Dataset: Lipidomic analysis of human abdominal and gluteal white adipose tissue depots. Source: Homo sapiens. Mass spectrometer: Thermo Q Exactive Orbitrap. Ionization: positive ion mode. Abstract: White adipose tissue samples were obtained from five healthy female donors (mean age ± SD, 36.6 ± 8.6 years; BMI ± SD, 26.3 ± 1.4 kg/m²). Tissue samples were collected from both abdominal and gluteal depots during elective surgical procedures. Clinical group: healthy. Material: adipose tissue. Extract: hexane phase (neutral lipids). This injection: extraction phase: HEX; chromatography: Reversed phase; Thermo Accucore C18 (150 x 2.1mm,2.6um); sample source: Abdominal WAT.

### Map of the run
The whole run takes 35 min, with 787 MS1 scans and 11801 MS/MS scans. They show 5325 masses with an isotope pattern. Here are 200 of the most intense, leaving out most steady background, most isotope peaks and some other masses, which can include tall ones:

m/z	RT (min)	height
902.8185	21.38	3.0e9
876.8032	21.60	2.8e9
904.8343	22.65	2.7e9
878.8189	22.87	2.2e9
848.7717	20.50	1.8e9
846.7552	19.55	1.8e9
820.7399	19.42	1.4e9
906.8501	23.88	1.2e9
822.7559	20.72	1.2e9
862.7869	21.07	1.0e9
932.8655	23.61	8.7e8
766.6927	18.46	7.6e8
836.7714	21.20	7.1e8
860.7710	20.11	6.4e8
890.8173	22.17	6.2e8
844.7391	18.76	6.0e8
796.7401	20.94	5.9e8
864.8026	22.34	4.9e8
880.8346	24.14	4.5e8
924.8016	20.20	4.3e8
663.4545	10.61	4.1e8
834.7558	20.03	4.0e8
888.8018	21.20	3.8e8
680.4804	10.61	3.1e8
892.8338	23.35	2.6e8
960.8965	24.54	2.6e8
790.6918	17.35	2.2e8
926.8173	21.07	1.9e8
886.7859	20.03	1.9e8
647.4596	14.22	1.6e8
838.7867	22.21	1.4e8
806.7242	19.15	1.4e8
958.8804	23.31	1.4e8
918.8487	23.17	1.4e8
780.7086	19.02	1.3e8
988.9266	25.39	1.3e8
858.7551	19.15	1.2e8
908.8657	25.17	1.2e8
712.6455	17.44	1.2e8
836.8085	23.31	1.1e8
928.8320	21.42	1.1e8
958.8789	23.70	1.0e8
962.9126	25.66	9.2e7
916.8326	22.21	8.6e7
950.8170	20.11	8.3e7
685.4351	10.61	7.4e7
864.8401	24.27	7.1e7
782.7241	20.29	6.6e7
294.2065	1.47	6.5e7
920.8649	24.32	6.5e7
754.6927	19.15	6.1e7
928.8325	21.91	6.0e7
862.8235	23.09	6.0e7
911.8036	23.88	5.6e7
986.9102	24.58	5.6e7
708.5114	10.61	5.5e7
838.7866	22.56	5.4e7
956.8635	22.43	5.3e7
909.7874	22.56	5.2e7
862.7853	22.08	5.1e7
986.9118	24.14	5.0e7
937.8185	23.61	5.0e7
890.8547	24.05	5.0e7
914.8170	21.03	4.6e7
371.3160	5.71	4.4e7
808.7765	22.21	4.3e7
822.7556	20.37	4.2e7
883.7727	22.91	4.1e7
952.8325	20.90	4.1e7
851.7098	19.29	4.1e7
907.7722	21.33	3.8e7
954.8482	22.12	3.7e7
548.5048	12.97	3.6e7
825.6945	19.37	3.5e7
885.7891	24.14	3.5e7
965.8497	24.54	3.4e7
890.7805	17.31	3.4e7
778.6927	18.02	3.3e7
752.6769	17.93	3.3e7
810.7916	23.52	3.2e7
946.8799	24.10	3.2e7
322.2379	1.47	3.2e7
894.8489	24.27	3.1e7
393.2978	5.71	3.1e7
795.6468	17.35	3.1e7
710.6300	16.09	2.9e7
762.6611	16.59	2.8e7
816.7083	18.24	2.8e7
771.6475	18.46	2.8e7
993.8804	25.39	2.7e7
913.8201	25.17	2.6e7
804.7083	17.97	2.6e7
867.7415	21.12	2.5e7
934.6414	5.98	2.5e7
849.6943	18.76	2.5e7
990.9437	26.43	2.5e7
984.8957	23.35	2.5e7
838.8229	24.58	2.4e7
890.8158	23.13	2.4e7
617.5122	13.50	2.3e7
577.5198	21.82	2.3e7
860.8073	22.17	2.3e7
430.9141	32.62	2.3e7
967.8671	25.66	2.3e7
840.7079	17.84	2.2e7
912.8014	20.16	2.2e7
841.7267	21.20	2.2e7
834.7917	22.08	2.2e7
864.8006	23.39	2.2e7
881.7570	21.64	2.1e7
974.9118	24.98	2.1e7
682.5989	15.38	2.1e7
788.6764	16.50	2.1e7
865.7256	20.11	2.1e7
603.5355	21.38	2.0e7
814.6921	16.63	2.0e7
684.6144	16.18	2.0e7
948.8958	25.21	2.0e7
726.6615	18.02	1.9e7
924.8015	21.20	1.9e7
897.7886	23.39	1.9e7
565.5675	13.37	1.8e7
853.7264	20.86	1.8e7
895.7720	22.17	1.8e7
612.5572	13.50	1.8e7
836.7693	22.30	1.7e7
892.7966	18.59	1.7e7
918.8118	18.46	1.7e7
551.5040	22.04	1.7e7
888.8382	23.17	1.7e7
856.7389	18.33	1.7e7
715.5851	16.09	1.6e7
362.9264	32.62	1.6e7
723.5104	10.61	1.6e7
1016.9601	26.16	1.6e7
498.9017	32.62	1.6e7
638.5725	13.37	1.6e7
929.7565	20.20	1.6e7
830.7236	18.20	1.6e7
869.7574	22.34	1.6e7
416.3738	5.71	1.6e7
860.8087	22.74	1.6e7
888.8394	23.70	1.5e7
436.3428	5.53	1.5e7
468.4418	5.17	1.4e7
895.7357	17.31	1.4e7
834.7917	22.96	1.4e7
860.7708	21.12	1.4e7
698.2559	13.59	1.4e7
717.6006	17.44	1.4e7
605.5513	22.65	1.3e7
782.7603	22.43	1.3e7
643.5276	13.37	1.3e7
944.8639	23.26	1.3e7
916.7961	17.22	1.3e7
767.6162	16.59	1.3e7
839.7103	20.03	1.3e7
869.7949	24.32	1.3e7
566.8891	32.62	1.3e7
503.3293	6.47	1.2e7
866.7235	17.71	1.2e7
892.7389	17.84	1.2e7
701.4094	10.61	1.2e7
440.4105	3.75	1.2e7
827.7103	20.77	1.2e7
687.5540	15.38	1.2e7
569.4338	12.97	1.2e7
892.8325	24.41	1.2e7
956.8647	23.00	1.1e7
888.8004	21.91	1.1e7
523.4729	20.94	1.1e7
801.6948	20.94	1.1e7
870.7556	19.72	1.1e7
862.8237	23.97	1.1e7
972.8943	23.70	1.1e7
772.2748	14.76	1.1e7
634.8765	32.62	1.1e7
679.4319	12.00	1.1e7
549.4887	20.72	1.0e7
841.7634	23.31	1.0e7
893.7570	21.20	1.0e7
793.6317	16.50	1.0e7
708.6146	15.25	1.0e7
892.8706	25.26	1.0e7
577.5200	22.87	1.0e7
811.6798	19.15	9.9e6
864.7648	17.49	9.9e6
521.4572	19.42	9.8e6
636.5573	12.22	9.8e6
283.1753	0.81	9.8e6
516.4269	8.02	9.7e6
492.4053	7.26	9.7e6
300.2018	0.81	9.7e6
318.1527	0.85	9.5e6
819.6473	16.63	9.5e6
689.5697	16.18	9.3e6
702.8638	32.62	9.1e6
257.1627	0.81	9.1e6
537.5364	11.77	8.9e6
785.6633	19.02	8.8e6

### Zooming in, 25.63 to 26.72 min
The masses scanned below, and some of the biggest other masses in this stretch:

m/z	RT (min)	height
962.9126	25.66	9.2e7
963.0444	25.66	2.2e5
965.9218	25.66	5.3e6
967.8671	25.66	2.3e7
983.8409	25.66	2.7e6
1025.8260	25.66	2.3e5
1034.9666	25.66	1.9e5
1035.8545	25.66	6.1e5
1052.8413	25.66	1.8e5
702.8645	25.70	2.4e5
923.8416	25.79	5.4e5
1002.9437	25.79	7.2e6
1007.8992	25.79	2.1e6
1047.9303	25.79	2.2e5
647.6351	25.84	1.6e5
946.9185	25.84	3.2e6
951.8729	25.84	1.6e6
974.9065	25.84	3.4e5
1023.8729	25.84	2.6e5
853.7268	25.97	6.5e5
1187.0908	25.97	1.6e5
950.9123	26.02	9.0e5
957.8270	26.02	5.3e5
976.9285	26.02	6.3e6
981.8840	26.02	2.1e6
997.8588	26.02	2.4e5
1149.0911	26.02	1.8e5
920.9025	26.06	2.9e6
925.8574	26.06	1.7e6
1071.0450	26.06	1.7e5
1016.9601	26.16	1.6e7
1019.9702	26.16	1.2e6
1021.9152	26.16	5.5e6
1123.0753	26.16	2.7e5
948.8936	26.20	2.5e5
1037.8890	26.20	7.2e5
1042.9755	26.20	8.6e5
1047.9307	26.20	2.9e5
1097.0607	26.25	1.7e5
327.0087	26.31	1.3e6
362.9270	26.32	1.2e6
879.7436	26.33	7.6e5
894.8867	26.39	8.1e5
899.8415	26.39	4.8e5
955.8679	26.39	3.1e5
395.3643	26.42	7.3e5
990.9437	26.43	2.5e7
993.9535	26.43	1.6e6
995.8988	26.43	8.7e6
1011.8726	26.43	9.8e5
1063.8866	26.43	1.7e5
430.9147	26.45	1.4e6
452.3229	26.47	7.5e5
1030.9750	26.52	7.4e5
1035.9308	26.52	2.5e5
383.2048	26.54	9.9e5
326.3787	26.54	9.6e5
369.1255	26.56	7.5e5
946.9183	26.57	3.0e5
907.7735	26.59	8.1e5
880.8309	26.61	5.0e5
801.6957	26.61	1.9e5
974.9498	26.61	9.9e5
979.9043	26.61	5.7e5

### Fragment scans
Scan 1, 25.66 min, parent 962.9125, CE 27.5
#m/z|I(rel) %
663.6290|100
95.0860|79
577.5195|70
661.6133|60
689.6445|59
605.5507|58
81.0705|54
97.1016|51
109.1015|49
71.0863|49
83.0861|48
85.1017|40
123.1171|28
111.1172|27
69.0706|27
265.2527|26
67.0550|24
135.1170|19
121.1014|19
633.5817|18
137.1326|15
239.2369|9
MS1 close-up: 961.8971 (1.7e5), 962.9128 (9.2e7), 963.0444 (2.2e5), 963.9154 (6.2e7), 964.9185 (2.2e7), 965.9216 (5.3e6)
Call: triacylglycerol; TG 58:1; C61H116O6; [M+NH4]+. Sum composition; the individual chains are not resolved.
Annotated peaks:
- m/z 67.0550 C5H7+
- m/z 69.0706 C5H9+
- m/z 71.0863 C5H11+
- m/z 81.0705 C6H9+
- m/z 83.0861 C6H11+
- m/z 85.1017 C6H13+
- m/z 95.0860 C7H11+
- m/z 97.1016 C7H13+
- m/z 109.1015 C8H13+
- m/z 111.1172 C8H15+
- m/z 137.1326 C10H17+

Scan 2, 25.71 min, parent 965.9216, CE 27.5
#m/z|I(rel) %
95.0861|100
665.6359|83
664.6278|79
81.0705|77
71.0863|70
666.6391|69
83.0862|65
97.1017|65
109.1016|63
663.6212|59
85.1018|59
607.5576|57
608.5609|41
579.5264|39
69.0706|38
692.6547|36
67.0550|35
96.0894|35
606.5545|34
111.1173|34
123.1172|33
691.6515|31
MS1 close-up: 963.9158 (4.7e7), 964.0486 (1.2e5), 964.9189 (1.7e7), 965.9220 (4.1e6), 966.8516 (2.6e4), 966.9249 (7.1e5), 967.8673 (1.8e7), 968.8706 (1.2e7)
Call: Composition C60H121N2O6+; not identified further. Another ion of the same compound would help confirm this. (p = 0.92).
Annotated peaks:
- m/z 67.0550 C5H7+
- m/z 69.0706 C5H9+
- m/z 71.0863 C5H11+
- m/z 81.0705 C6H9+
- m/z 83.0862 C6H11+
- m/z 85.1018 C6H13+
- m/z 95.0861 C7H11+
- m/z 97.1017 C7H13+
- m/z 109.1016 C8H13+
- m/z 111.1173 C8H15+
- m/z 664.6278 C42H82NO4+

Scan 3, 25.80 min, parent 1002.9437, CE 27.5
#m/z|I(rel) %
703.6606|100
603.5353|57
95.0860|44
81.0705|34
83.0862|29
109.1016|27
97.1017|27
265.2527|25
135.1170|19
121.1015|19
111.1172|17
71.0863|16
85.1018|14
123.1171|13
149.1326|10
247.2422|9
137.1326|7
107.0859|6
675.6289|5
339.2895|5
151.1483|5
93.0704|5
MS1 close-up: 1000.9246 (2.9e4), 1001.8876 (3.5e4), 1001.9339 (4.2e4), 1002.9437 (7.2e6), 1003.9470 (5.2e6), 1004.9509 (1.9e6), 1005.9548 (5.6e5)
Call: Lipid: TG 61:2 (C64H120O6, [M+NH4]+). Only the total of carbons and double bonds is known.
Annotated peaks:
- m/z 71.0863 C5H11+
- m/z 81.0705 C6H9+
- m/z 83.0862 C6H11+
- m/z 85.1018 C6H13+
- m/z 93.0704 C7H9+
- m/z 95.0860 C7H11+
- m/z 97.1017 C7H13+
- m/z 107.0859 C8H11+
- m/z 109.1016 C8H13+
- m/z 111.1172 C8H15+
- m/z 137.1326 C10H17+
- m/z 149.1326 C11H17+
- m/z 151.1483 C11H19+
- m/z 603.5353 C39H71O4+
- m/z 703.6606 C46H87O4+

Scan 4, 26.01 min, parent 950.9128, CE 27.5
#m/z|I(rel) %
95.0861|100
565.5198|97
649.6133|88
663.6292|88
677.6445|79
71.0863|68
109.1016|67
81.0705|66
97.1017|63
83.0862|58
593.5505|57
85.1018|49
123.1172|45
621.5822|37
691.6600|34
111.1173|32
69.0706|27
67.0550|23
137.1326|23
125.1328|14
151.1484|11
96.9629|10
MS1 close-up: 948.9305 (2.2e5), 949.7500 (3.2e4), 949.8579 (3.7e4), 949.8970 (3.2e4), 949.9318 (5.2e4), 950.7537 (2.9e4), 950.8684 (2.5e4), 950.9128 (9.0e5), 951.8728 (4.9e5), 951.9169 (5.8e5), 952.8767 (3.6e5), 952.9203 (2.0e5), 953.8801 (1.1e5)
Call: Lipid: TG 57:0 (C60H116O6, [M+NH4]+). Only the total of carbons and double bonds is known.
Annotated peaks:
- m/z 67.0550 C5H7+
- m/z 69.0706 C5H9+
- m/z 71.0863 C5H11+
- m/z 81.0705 C6H9+
- m/z 83.0862 C6H11+
- m/z 85.1018 C6H13+
- m/z 95.0861 C7H11+
- m/z 97.1017 C7H13+
- m/z 109.1016 C8H13+
- m/z 111.1173 C8H15+
- m/z 125.1328 C9H17+
- m/z 137.1326 C10H17+
- m/z 151.1484 C11H19+
- m/z 565.5198 C36H69O4+
- m/z 663.6292 C43H83O4+

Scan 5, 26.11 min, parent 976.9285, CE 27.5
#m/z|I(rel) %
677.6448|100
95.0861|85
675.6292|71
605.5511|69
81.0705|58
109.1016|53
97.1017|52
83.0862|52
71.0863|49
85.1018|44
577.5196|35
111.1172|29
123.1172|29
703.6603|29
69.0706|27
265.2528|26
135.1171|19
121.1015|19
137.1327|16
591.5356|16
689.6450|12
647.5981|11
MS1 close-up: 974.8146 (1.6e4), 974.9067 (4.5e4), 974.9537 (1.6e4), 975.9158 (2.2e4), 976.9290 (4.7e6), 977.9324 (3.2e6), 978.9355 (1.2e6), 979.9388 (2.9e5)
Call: [M+NH4]+ of TG 59:1, C62H118O6 (rule-based lipid annotation).
Annotated peaks:
- m/z 69.0706 C5H9+
- m/z 71.0863 C5H11+
- m/z 81.0705 C6H9+
- m/z 83.0862 C6H11+
- m/z 85.1018 C6H13+
- m/z 95.0861 C7H11+
- m/z 97.1017 C7H13+
- m/z 109.1016 C8H13+
- m/z 111.1172 C8H15+
- m/z 137.1327 C10H17+
- m/z 265.2528 C18H33O+
- m/z 577.5196 C37H69O4+
- m/z 591.5356 C38H71O4+
- m/z 605.5511 C39H73O4+
- m/z 647.5981 C42H79O4+
- m/z 689.6450 C45H85O4+

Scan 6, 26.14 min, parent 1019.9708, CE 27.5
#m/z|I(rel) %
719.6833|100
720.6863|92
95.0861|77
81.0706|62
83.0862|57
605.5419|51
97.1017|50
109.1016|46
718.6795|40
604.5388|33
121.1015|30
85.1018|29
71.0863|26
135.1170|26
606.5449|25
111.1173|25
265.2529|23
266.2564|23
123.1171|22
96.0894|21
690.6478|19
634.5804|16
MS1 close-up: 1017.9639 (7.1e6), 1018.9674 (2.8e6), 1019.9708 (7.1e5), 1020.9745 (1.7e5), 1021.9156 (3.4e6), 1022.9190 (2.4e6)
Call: Composition C64H127N2O6+; not identified further. Another ion of the same compound would help confirm this. (p = 0.97).
Annotated peaks:
- m/z 71.0863 C5H11+
- m/z 81.0706 C6H9+
- m/z 83.0862 C6H11+
- m/z 85.1018 C6H13+
- m/z 95.0861 C7H11+
- m/z 97.1017 C7H13+
- m/z 109.1016 C8H13+
- m/z 111.1173 C8H15+
- m/z 265.2529 C18H33O+
- m/z 605.5419 C38H71NO4+•
- m/z 634.5804 C40H76NO4+

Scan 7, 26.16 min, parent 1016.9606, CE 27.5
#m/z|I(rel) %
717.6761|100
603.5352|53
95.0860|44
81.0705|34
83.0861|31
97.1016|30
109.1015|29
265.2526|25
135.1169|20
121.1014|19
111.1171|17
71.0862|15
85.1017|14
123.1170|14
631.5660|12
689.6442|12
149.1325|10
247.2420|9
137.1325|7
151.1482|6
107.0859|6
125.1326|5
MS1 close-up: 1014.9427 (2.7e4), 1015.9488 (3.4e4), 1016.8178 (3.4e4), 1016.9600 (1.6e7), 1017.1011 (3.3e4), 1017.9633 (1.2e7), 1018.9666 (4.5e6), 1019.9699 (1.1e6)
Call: triacylglycerol; TG 62:2; C65H122O6; [M+NH4]+. Sum composition; the individual chains are not resolved.
Annotated peaks:
- m/z 71.0862 C5H11+
- m/z 81.0705 C6H9+
- m/z 83.0861 C6H11+
- m/z 85.1017 C6H13+
- m/z 95.0860 C7H11+
- m/z 97.1016 C7H13+
- m/z 107.0859 C8H11+
- m/z 109.1015 C8H13+
- m/z 111.1171 C8H15+
- m/z 125.1326 C9H17+
- m/z 137.1325 C10H17+
- m/z 149.1325 C11H17+
- m/z 151.1482 C11H19+

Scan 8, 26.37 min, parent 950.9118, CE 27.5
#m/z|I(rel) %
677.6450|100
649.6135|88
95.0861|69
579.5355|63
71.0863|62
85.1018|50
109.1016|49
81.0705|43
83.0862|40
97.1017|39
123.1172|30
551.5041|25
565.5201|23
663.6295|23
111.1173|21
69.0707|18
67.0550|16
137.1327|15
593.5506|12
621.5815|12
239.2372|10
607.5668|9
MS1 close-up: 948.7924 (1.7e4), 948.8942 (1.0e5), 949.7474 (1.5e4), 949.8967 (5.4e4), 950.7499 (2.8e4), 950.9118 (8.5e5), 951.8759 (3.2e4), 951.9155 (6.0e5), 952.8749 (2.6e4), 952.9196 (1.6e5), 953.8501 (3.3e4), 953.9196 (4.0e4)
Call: triacylglycerol; TG 57:0; C60H116O6; [M+NH4]+. Only the total of carbons and double bonds is known.
Annotated peaks:
- m/z 67.0550 C5H7+
- m/z 69.0707 C5H9+
- m/z 71.0863 C5H11+
- m/z 81.0705 C6H9+
- m/z 83.0862 C6H11+
- m/z 85.1018 C6H13+
- m/z 95.0861 C7H11+
- m/z 97.1017 C7H13+
- m/z 109.1016 C8H13+
- m/z 111.1173 C8H15+
- m/z 137.1327 C10H17+
- m/z 239.2372 C16H31O+
- m/z 551.5041 C35H67O4+
- m/z 565.5201 C36H69O4+
- m/z 579.5355 C37H71O4+
- m/z 607.5668 C39H75O4+
- m/z 663.6295 C43H83O4+
- m/z 677.6450 C44H85O4+

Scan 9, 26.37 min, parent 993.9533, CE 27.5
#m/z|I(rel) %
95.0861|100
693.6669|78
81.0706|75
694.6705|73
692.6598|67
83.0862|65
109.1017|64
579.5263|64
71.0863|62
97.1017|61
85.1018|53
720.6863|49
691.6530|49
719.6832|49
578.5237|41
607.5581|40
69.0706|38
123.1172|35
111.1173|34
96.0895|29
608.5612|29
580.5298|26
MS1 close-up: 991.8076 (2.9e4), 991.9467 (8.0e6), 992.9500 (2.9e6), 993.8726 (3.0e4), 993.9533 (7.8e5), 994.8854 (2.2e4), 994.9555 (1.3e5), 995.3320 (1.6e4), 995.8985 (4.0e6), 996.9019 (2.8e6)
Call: Composition C62H125N2O6+; not identified further. Another ion of the same compound would help confirm this. (p = 0.96).
Annotated peaks:
- m/z 69.0706 C5H9+
- m/z 71.0863 C5H11+
- m/z 81.0706 C6H9+
- m/z 83.0862 C6H11+
- m/z 85.1018 C6H13+
- m/z 95.0861 C7H11+
- m/z 97.1017 C7H13+
- m/z 109.1017 C8H13+
- m/z 111.1173 C8H15+
- m/z 692.6598 C44H86NO4+

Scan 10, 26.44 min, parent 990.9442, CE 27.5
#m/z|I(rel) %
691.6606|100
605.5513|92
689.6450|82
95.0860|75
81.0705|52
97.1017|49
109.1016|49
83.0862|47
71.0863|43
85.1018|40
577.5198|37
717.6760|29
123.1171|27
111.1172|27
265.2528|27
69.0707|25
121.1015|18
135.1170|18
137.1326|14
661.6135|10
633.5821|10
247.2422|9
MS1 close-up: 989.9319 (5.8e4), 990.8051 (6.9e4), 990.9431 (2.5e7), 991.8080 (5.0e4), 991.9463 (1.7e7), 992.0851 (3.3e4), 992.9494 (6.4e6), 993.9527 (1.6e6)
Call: [M+NH4]+ of TG 60:1, C63H120O6 (rule-based lipid annotation). Only the total of carbons and double bonds is known.
Annotated peaks:
- m/z 69.0707 C5H9+
- m/z 71.0863 C5H11+
- m/z 81.0705 C6H9+
- m/z 83.0862 C6H11+
- m/z 85.1018 C6H13+
- m/z 95.0860 C7H11+
- m/z 97.1017 C7H13+
- m/z 109.1016 C8H13+
- m/z 111.1172 C8H15+
- m/z 137.1326 C10H17+
- m/z 247.2422 C18H31+
- m/z 577.5198 C37H69O4+
- m/z 605.5513 C39H73O4+
- m/z 689.6450 C45H85O4+
- m/z 691.6606 C45H87O4+

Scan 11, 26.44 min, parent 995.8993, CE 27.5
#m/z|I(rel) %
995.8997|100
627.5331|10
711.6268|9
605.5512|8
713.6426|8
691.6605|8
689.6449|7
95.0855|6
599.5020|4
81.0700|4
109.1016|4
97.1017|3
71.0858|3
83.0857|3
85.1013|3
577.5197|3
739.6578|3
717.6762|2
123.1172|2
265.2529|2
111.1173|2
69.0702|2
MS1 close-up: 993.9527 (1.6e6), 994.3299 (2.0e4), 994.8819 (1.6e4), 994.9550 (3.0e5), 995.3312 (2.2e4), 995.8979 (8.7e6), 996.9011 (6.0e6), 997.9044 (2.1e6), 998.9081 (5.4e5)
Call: Comes out with scan 10, and the two masses fit one molecule, C63H120O6, as [M+NH4]+ there and [M+Na]+ here. That would make the ion C63H120NaO6+.
Annotated peaks:
- m/z 69.0702 C5H9+
- m/z 71.0858 C5H11+
- m/z 81.0700 C6H9+
- m/z 83.0857 C6H11+
- m/z 85.1013 C6H13+
- m/z 95.0855 C7H11+
- m/z 97.1017 C7H13+
- m/z 109.1016 C8H13+
- m/z 111.1173 C8H15+
- m/z 265.2529 C18H33O+
- m/z 599.5020 C37H68NaO4+
- m/z 627.5331 C39H72NaO4+
- m/z 691.6605 C43H88NaO4+
- m/z 713.6426 C45H86NaO4+
- m/z 995.8997 precursor

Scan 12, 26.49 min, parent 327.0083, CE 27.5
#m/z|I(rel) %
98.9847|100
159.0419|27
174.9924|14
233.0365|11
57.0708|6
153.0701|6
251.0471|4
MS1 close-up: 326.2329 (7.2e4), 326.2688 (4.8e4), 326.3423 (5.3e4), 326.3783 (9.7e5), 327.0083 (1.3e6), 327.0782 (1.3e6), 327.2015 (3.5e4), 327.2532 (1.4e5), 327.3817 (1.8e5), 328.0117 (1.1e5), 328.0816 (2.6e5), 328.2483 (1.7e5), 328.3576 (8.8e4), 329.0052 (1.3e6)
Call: Ion formula probably C9H19Cl3O4P+. The spectrum may be mixed.

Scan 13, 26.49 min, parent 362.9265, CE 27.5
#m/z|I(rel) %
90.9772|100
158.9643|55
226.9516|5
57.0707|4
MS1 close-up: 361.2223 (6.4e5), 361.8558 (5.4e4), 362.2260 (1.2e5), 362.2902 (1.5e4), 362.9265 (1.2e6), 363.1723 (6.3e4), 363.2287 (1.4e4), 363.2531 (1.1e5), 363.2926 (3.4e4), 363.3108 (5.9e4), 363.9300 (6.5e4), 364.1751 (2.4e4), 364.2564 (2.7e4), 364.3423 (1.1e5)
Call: Likely salt cluster ion. (p = 0.94)

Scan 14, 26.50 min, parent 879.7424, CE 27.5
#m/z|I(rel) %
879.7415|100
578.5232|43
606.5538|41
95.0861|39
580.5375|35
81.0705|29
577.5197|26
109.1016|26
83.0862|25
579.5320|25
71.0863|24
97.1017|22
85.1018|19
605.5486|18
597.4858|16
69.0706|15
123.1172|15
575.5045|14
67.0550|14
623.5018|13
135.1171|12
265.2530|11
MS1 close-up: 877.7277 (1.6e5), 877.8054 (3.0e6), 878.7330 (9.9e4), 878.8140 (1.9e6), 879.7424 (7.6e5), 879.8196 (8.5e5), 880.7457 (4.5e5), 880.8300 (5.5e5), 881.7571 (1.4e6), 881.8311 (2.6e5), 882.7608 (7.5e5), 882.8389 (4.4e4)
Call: Ion formula probably C55H100NaO6+. (p = 0.86) Class: Glycerolipids. A better scan would help confirm this. The spectrum may be mixed.
Annotated peaks:
- m/z 67.0550 C5H7+
- m/z 69.0706 C5H9+
- m/z 71.0863 C5H11+
- m/z 81.0705 C6H9+
- m/z 83.0862 C6H11+
- m/z 85.1018 C6H13+
- m/z 95.0861 C7H11+
- m/z 97.1017 C7H13+
- m/z 109.1016 C8H13+
- m/z 265.2530 C18H33O+
- m/z 605.5486 C37H74NaO4+
- m/z 623.5018 C39H68NaO4+
- m/z 879.7415 precursor

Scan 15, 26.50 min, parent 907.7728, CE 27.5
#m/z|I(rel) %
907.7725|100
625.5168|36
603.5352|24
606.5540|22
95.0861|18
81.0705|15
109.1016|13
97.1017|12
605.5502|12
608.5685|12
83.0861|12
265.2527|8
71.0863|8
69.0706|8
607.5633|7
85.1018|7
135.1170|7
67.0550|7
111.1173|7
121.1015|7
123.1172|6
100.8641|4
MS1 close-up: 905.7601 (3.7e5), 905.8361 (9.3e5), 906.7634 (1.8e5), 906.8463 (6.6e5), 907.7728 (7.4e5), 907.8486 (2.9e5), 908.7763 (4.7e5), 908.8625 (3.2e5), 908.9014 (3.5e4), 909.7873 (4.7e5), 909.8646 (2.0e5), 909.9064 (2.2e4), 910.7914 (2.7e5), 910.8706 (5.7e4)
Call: Composition C57H104NaO6+; not identified further. (p = 0.96). Class: Glycerolipids.
Annotated peaks:
- m/z 67.0550 C5H7+
- m/z 69.0706 C5H9+
- m/z 71.0863 C5H11+
- m/z 81.0705 C6H9+
- m/z 83.0861 C6H11+
- m/z 85.1018 C6H13+
- m/z 95.0861 C7H11+
- m/z 97.1017 C7H13+
- m/z 109.1016 C8H13+
- m/z 111.1173 C8H15+
- m/z 603.5352 C37H72NaO4+
- m/z 605.5502 C37H74NaO4+
- m/z 907.7725 precursor

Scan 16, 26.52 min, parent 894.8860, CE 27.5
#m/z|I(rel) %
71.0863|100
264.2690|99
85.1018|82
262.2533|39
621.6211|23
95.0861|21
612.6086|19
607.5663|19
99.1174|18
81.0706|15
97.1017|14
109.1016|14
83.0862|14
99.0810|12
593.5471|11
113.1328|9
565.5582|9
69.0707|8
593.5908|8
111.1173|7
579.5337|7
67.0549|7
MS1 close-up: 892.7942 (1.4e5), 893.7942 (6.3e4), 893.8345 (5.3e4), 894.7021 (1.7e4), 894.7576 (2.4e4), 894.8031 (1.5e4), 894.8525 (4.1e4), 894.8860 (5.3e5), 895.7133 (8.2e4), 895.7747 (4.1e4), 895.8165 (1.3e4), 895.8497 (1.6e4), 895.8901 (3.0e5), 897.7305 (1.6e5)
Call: Ion formula probably C57H116NO5+. The call may need more than this one scan. (p = 0.73).
Annotated peaks:
- m/z 67.0549 C5H7+
- m/z 69.0707 C5H9+
- m/z 71.0863 C5H11+
- m/z 81.0706 C6H9+
- m/z 83.0862 C6H11+
- m/z 85.1018 C6H13+
- m/z 95.0861 C7H11+
- m/z 97.1017 C7H13+
- m/z 99.0810 C6H11O+
- m/z 99.1174 C7H15+
- m/z 109.1016 C8H13+
- m/z 111.1173 C8H15+
- m/z 113.1328 C8H17+
- m/z 262.2533 C18H32N+
- m/z 264.2690 C18H34N+
- m/z 565.5582 C37H73O3+
- m/z 593.5908 C39H77O3+
- m/z 621.6211 C41H81O3+

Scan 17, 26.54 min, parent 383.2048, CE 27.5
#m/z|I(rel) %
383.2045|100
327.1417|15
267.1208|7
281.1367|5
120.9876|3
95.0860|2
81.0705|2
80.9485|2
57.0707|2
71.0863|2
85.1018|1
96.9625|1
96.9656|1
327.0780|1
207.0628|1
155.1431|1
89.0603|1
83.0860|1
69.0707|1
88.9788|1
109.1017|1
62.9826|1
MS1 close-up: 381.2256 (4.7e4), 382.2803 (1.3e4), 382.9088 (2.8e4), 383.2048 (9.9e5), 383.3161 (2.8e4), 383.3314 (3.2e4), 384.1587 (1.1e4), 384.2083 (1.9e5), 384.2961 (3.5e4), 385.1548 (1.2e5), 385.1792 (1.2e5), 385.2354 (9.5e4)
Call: Composition C18H32NaO7+; not identified further.

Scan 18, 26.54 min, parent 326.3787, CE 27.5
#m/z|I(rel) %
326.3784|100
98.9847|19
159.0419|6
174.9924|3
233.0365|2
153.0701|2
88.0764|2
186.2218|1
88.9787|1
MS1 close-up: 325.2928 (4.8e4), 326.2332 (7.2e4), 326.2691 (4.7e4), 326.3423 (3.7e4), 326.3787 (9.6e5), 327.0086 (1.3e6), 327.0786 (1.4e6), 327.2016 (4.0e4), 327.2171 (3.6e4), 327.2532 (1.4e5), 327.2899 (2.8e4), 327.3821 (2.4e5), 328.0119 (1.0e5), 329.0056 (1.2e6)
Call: Ion formula probably C22H48N+.

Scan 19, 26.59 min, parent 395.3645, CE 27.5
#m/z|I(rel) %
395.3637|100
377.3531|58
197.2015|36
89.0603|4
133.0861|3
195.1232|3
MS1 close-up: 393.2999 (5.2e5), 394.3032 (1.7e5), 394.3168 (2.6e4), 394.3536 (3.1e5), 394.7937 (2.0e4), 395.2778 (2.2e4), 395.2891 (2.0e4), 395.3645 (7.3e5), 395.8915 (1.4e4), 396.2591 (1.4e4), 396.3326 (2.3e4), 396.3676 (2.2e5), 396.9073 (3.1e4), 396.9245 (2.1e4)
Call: Ion formula probably C24H47N2O2+. (p = 0.78).
Possible structures for C24H46N2O2 [M+H]+ (probability):
- 1,14-diazacyclohexacosane-2,15-dione, O=C1CCCCCCCCCCCNC(=O)CCCCCCCCCCCN1, p=0.35
- none of these, p=0.65
Annotated peaks:
- m/z 197.2015 C12H25N2+
- m/z 377.3531 C24H45N2O+ loss of H2O
- m/z 395.3637 precursor

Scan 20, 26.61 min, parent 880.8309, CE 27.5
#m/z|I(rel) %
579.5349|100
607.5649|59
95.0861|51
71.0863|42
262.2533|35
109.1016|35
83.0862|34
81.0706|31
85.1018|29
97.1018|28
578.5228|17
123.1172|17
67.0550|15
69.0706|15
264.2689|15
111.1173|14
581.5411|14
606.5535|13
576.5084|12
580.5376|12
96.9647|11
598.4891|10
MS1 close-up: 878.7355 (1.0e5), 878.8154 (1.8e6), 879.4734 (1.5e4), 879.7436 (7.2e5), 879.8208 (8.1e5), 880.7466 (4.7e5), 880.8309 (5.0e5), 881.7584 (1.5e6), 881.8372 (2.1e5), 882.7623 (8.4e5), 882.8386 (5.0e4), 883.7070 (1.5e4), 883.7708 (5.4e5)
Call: Composition C55H110NO6+; not identified further. (p = 1.00). Class: Glycerolipids.
Annotated peaks:
- m/z 67.0550 C5H7+
- m/z 69.0706 C5H9+
- m/z 71.0863 C5H11+
- m/z 81.0706 C6H9+
- m/z 83.0862 C6H11+
- m/z 85.1018 C6H13+
- m/z 95.0861 C7H11+
- m/z 97.1018 C7H13+
- m/z 109.1016 C8H13+
- m/z 111.1173 C8H15+
- m/z 262.2533 C18H32N+
- m/z 264.2689 C18H34N+

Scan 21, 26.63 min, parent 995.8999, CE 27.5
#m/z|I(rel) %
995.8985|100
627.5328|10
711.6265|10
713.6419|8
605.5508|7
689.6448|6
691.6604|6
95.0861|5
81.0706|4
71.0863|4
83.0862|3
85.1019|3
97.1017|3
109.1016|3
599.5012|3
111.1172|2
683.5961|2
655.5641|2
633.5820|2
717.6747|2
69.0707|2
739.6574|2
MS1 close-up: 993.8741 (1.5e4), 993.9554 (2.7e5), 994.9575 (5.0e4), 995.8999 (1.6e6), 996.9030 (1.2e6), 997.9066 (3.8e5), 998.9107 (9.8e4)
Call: Elutes with scan 10, and the two masses fit one molecule, C63H120O6, as [M+NH4]+ there and [M+Na]+ here. That would make the ion C63H120NaO6+.
Annotated peaks:
- m/z 69.0707 C5H9+
- m/z 71.0863 C5H11+
- m/z 81.0706 C6H9+
- m/z 83.0862 C6H11+
- m/z 85.1019 C6H13+
- m/z 95.0861 C7H11+
- m/z 97.1017 C7H13+
- m/z 109.1016 C8H13+
- m/z 111.1172 C8H15+
- m/z 605.5508 C37H74NaO4+
- m/z 633.5820 C39H78NaO4+
- m/z 683.5961 C43H80NaO4+
- m/z 689.6448 C43H86NaO4+
- m/z 691.6604 C43H88NaO4+
- m/z 717.6747 C45H90NaO4+
- m/z 995.8985 precursor

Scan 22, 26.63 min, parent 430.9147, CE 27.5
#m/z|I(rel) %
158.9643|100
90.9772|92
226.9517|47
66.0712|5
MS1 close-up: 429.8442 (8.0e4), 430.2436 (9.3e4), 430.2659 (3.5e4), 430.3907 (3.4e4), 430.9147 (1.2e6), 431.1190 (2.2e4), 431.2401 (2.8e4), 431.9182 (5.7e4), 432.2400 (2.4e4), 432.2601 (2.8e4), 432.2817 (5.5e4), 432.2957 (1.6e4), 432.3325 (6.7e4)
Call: Likely salt cluster ion. (p = 0.84)

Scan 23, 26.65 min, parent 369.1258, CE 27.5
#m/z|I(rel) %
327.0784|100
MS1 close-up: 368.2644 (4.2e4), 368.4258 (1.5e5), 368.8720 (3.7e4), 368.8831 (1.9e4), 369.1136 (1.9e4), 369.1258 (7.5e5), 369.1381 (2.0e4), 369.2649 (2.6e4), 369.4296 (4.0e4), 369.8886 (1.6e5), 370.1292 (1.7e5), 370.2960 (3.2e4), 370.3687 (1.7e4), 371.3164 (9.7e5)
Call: [M+H]+ of C21H21O4P; best candidate, uncertain: 2-Isopropylphenyl diphenyl phosphate, CC(C)c1ccccc1OP(=O)(Oc1ccccc1)Oc1ccccc1.

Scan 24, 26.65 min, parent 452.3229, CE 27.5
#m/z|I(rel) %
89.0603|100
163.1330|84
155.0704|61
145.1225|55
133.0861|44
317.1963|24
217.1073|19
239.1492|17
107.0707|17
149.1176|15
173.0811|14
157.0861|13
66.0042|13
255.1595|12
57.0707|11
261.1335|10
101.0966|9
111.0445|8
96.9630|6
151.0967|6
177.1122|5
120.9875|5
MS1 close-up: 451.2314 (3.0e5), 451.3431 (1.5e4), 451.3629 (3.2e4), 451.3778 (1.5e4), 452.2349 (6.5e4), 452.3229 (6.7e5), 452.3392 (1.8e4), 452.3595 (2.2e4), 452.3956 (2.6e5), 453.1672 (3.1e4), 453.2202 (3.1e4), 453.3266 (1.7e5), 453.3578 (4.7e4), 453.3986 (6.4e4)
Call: Likely Bis[2-(2-butoxyethoxy)ethyl] hexandioate, CCCCOCCOCCOC(=O)CCCCC(=O)OCCOCCOCCCC (C22H42O8, [M+NH4]+). (p = 0.72).
Possible structures for C22H42O8 [M+NH4]+ (probability):
- Bis[2-(2-butoxyethoxy)ethyl] hexandioate, CCCCOCCOCCOC(=O)CCCCC(=O)OCCOCCOCCCC, p=0.72
- none of these, p=0.28
Annotated peaks:
- m/z 57.0707 C4H9+ (*CCCC)
- m/z 89.0603 C4H9O2+
- m/z 101.0966 C6H13O+ (*CCOCCCC)
- m/z 107.0707 C4H11O3+
- m/z 111.0445 C6H7O2+
- m/z 133.0861 C6H13O3+
- m/z 145.1225 C8H17O2+ (*CCOCCOCCCC)
- m/z 149.1176 C7H17O3+
- m/z 151.0967 C6H15O4+
- m/z 155.0704 C8H11O3+
- m/z 157.0861 C8H13O3+
- m/z 163.1330 C8H19O3+ (*OCCOCCOCCCC)
- m/z 173.0811 C8H13O4+
- m/z 177.1122 C8H17O4+
- m/z 217.1073 C10H17O5+
- m/z 239.1492 C10H23O6+

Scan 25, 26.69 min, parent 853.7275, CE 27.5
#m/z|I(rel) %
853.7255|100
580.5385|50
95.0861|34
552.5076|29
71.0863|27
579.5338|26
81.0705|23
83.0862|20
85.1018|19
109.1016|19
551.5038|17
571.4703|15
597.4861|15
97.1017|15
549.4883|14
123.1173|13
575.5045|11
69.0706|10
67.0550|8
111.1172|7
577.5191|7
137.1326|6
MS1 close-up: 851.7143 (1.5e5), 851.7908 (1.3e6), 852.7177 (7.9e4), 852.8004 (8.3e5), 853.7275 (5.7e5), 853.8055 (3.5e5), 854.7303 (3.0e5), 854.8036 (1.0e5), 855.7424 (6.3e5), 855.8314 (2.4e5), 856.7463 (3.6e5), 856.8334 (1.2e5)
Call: Ion formula probably C53H98NaO6+. (p = 0.72). Class: Glycerolipids.
Annotated peaks:
- m/z 67.0550 C5H7+
- m/z 69.0706 C5H9+
- m/z 71.0863 C5H11+
- m/z 81.0705 C6H9+
- m/z 83.0862 C6H11+
- m/z 85.1018 C6H13+
- m/z 95.0861 C7H11+
- m/z 97.1017 C7H13+
- m/z 109.1016 C8H13+
- m/z 111.1172 C8H15+
- m/z 137.1326 C10H17+
- m/z 551.5038 C33H68NaO4+
- m/z 571.4703 C35H64NaO4+
- m/z 577.5191 C35H70NaO4+
- m/z 579.5338 C35H72NaO4+
- m/z 597.4861 C37H66NaO4+
- m/z 853.7255 precursor

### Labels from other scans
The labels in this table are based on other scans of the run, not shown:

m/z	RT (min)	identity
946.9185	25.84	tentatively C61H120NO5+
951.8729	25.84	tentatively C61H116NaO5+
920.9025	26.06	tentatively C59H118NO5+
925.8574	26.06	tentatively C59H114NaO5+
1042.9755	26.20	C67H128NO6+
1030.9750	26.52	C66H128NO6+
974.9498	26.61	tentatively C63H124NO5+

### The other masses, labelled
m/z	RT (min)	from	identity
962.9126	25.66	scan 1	TG 58:1, C61H116O6 [M+NH4]+
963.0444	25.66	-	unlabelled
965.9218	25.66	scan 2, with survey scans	probably an isotope peak of 962.9126, and not the ion that its scan alone suggests
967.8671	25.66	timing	probably [M+Na]+ of the molecule that gives 962.9126 (TG 58:1)
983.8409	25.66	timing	probably [M+K]+ of the molecule that gives 962.9126 (TG 58:1)
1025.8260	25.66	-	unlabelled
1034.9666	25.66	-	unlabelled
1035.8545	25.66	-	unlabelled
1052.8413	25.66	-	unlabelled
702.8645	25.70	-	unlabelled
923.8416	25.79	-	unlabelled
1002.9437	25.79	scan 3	TG 61:2, C64H120O6 [M+NH4]+
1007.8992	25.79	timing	probably [M+Na]+ of the molecule that gives 1002.9437 (TG 61:2)
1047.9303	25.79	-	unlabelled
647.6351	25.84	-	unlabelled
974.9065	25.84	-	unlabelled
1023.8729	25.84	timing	probably [M+K]+ of the molecule that gives 1002.9437 (TG 61:2)
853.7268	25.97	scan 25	tentatively C53H98NaO6+
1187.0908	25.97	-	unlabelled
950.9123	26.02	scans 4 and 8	TG 57:0, C60H116O6 [M+NH4]+
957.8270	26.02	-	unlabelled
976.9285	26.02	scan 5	TG 59:1, C62H118O6 [M+NH4]+
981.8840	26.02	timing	probably [M+Na]+ of the molecule that gives 976.9285 (TG 59:1)
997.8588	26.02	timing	probably [M+K]+ of the molecule that gives 976.9285 (TG 59:1)
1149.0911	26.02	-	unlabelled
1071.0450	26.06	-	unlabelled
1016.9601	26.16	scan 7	TG 62:2, C65H122O6 [M+NH4]+
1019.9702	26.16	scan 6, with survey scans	probably an isotope peak of 1016.9601, and not the ion that its scan alone suggests
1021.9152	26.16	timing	probably [M+Na]+ of the molecule that gives 1016.9601 (TG 62:2)
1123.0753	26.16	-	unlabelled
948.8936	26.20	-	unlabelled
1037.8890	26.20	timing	probably [M+K]+ of the molecule that gives 1016.9601 (TG 62:2)
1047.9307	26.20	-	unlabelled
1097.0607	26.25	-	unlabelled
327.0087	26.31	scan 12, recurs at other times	tentatively C9H19Cl3O4P+ (the spectrum may be mixed) (perhaps background, or a peak's tail)
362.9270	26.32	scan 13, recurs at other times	probably a salt cluster ion (perhaps background, or a peak's tail)
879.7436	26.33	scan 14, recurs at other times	tentatively C55H100NaO6+ (the spectrum may be mixed) (perhaps background, or a peak's tail)
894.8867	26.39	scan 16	tentatively C57H116NO5+
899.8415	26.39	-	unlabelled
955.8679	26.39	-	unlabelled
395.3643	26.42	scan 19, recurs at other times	tentatively C24H47N2O2+ (perhaps background, or a peak's tail)
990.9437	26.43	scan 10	TG 60:1, C63H120O6 [M+NH4]+
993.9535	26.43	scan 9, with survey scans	probably an isotope peak of 990.9437, and not the ion that its scan alone suggests
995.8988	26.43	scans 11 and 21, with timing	probably [M+Na]+ of the molecule that gives 990.9437 (TG 60:1)
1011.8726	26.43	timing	probably [M+K]+ of the molecule that gives 990.9437 (TG 60:1)
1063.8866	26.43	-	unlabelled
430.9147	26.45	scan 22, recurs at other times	probably a salt cluster ion (perhaps background, or a peak's tail)
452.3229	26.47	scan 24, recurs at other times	likely Bis[2-(2-butoxyethoxy)ethyl] hexandioate, C22H42O8 [M+NH4]+, usually a lab contaminant (perhaps background, or a peak's tail)
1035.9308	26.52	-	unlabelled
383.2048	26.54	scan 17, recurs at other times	probably C18H32NaO7+ (perhaps background, or a peak's tail)
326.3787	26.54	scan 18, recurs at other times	tentatively C22H48N+ (perhaps background, or a peak's tail)
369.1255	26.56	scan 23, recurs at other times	tentatively 2-Isopropylphenyl diphenyl phosphate, C21H21O4P [M+H]+, usually a lab contaminant (perhaps background, or a peak's tail)
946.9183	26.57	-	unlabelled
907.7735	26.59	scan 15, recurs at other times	C57H104NaO6+ (perhaps background, or a peak's tail)
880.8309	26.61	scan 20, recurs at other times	C55H110NO6+ (perhaps background, or a peak's tail)
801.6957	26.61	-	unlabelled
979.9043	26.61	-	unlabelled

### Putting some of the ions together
- At 25.66 min, 3 masses probably come from one molecule, TG 58:1 (C61H116O6): 962.9126 [M+NH4]+, 967.8671 [M+Na]+ and 983.8409 [M+K]+.
- At 25.79 min, 3 masses probably come from one molecule, TG 61:2 (C64H120O6): 1002.9437 [M+NH4]+, 1007.8992 [M+Na]+ and 1023.8729 [M+K]+.
- At 26.02 min, 3 masses probably come from one molecule, TG 59:1 (C62H118O6): 976.9285 [M+NH4]+, 981.8840 [M+Na]+ and 997.8588 [M+K]+.
- At 26.16 min, 3 masses probably come from one molecule, TG 62:2 (C65H122O6): 1016.9601 [M+NH4]+, 1021.9152 [M+Na]+ and 1037.8890 [M+K]+.
- At 26.43 min, 3 masses probably come from one molecule, TG 60:1 (C63H120O6): 990.9437 [M+NH4]+, 995.8988 [M+Na]+ and 1011.8726 [M+K]+.